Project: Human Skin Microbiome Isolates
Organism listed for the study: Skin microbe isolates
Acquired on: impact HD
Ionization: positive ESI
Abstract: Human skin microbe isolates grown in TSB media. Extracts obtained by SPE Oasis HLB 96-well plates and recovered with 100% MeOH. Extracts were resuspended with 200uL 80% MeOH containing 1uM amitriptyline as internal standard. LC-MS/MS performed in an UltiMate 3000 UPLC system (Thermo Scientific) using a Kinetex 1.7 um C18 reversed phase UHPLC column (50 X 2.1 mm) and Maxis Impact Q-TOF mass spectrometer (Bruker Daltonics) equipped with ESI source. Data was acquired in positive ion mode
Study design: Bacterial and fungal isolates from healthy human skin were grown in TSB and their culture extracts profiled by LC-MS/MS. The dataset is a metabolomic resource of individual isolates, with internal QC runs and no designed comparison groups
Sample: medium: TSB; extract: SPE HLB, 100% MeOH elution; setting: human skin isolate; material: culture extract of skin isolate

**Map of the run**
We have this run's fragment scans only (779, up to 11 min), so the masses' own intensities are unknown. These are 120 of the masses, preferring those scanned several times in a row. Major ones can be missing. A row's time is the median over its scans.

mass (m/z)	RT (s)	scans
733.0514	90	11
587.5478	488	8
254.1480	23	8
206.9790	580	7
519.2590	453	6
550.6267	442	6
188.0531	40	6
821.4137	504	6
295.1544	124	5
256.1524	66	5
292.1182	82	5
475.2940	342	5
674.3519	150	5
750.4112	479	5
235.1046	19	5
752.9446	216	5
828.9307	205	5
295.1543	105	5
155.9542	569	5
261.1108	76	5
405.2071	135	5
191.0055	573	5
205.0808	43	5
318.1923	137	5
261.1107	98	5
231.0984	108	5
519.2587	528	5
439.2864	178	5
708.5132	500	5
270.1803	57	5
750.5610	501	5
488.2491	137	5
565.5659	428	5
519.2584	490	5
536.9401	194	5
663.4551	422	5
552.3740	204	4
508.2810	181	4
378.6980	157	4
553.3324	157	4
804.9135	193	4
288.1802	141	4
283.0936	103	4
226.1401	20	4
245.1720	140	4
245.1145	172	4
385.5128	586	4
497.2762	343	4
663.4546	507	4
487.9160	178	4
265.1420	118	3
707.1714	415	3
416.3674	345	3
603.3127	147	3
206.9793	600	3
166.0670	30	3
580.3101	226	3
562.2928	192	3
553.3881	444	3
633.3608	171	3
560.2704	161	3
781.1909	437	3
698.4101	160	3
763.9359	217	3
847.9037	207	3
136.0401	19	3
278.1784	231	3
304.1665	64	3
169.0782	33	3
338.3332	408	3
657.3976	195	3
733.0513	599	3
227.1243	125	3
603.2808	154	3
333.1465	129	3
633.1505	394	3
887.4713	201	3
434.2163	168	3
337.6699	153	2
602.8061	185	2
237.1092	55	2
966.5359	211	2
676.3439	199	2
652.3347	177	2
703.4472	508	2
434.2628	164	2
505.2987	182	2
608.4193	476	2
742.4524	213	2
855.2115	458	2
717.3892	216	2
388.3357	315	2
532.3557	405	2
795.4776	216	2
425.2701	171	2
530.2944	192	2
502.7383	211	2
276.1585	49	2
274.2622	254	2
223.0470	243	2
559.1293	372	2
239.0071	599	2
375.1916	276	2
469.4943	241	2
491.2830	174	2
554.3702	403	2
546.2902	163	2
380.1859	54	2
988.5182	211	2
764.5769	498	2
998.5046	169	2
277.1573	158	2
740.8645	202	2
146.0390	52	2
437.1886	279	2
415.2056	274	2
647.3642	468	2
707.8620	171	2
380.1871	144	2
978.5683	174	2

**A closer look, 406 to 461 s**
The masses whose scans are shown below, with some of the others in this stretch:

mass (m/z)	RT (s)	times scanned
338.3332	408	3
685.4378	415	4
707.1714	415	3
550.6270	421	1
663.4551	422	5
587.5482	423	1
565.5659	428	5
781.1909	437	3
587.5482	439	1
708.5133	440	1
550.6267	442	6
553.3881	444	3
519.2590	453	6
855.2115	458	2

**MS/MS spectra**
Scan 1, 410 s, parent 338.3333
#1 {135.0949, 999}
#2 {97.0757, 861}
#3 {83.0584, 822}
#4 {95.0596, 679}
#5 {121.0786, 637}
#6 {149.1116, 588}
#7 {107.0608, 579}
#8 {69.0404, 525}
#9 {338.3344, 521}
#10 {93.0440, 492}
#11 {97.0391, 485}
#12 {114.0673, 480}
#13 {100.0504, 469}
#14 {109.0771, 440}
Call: Low-mass fragments fit 107.0608 C6H7N2+, 100.0504 C3H6N3O+, 97.0757 C5H9N2+, 97.0391 C4H5N2O+.

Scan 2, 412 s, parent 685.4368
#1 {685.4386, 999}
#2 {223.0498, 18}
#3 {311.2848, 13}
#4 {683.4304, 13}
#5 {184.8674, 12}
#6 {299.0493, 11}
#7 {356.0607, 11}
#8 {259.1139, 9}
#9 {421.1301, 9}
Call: The ion is C42H63NaO4P+. Another ion of the same compound would help confirm this.

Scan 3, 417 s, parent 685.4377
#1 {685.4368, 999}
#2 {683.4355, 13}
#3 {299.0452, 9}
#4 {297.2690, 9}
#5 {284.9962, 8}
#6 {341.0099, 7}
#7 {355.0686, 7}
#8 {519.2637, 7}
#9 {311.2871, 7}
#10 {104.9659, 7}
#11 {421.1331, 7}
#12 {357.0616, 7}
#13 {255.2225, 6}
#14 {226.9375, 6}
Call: The ion is C42H63NaO4P+. Another ion of the same compound would help confirm this.

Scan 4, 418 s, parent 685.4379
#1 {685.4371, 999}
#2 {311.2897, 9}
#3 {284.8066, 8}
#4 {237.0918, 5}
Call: Best ion formula, uncertain: C42H63NaO4P+. Another ion of the same compound would help confirm this.

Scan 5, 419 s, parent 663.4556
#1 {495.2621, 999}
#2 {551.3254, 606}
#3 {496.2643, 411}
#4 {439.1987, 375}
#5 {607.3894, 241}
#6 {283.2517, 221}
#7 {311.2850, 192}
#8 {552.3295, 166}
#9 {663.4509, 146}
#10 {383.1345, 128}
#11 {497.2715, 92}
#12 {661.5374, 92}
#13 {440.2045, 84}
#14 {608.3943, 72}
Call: The ion is C42H64O4P+. A better scan would help confirm this.

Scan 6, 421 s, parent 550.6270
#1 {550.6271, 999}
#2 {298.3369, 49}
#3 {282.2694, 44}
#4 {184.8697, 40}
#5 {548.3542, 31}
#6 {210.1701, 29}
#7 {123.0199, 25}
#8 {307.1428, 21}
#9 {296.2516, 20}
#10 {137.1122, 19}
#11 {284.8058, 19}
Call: Likely inorganic or metal-containing ion. A better scan would help confirm this. Confidence 0.78.

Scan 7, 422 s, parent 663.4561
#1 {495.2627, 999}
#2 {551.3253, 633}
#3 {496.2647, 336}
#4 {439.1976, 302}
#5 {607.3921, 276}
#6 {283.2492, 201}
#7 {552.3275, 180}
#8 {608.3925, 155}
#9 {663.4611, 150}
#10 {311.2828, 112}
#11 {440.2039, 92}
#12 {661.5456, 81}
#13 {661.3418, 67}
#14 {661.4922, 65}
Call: The ion is C42H64O4P+. A better scan would help confirm this.

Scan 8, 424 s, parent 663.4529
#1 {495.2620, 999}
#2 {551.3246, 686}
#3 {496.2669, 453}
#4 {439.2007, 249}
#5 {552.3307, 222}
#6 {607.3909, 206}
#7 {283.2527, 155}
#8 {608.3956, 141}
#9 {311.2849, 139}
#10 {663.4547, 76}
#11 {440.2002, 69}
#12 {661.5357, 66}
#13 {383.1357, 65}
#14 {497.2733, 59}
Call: The ion is C42H64O4P+. A better scan would help confirm this.

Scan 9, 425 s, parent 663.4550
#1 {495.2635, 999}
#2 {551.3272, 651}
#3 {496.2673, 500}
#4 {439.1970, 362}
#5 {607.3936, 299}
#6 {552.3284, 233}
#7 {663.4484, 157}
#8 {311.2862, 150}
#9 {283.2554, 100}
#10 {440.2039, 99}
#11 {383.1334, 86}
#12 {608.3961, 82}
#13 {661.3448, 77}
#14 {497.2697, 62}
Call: [M+H]+ of C42H63O4P, probably Tris(2,4-di-tert-butylphenyl)phosphate, CC(C)(C)c1ccc(OP(=O)(Oc2ccc(C(C)(C)C)cc2C(C)(C)C)Oc2ccc(C(C)(C)C)cc2C(C)(C)C)c(C(C)(C)C)c1.

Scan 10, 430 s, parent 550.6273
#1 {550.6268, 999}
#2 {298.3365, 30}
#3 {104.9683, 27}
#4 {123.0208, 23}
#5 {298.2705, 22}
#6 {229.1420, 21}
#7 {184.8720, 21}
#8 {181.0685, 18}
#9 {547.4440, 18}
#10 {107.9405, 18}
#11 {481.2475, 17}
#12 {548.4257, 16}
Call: Likely inorganic or metal-containing ion. A better scan would help confirm this. Confidence 0.78.

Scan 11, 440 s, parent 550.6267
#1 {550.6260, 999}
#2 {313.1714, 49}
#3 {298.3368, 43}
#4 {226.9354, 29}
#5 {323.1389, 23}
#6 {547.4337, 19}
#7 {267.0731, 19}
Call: Likely inorganic or metal-containing ion. A better scan would help confirm this. Confidence 0.78.

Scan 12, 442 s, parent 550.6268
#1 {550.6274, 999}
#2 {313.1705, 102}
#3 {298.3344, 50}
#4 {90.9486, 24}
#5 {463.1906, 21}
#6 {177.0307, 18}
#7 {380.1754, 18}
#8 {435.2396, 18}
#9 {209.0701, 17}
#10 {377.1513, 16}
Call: Likely inorganic or metal-containing ion. A better scan would help confirm this. Confidence 0.78.

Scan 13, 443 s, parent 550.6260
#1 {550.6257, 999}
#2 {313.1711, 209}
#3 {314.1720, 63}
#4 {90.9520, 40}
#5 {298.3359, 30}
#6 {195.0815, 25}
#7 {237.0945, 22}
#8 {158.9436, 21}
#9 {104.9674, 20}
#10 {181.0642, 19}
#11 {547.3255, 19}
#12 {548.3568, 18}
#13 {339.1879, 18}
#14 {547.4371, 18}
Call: Likely inorganic or metal-containing ion. A better scan would help confirm this. Confidence 0.71.

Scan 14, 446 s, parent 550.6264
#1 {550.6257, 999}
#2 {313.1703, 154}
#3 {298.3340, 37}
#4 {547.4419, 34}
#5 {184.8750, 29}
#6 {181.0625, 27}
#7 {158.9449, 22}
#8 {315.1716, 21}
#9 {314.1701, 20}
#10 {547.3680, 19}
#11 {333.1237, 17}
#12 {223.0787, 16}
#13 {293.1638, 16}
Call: Likely inorganic or metal-containing ion. A better scan would help confirm this. Confidence 0.78.

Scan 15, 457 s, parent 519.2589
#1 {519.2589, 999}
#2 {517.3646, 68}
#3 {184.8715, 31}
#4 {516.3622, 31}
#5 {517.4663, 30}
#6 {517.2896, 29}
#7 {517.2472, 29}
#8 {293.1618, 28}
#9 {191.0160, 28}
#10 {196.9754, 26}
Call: Best ion formula, uncertain: C27H34F3N4O3+. A better scan would help confirm this.

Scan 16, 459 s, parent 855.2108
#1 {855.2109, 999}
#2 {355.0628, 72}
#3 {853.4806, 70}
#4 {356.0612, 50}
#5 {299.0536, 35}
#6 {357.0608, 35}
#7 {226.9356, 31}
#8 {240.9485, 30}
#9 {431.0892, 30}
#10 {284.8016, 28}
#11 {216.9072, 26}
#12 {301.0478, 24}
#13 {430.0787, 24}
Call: Best ion formula, uncertain: C42H40NaO18+. A better scan would help confirm this. Confidence 0.81.
Assigned peaks:
m/z 855.2109 C42H40NaO18+ precursor
m/z 357.0608 C18H13O8+
m/z 355.0628 C13H16NaO10+
m/z 301.0478 C17H10NaO4+
m/z 299.0536 C14H12NaO6+

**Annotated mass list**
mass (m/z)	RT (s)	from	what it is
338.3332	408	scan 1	unlabelled
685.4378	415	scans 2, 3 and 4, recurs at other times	probably C42H63NaO4P+ (perhaps background, or a peak's tail)
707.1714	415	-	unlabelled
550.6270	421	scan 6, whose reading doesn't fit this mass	unlabelled
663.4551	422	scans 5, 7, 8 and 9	likely Tris(2,4-di-tert-butylphenyl)phosphate, C42H63O4P [M+H]+, usually a lab contaminant
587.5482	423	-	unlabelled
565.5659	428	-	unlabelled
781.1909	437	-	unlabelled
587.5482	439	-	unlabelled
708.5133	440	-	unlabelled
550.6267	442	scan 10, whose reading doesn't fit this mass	unlabelled
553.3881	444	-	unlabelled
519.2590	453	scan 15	tentatively C27H34F3N4O3+
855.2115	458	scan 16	tentatively C42H40NaO18+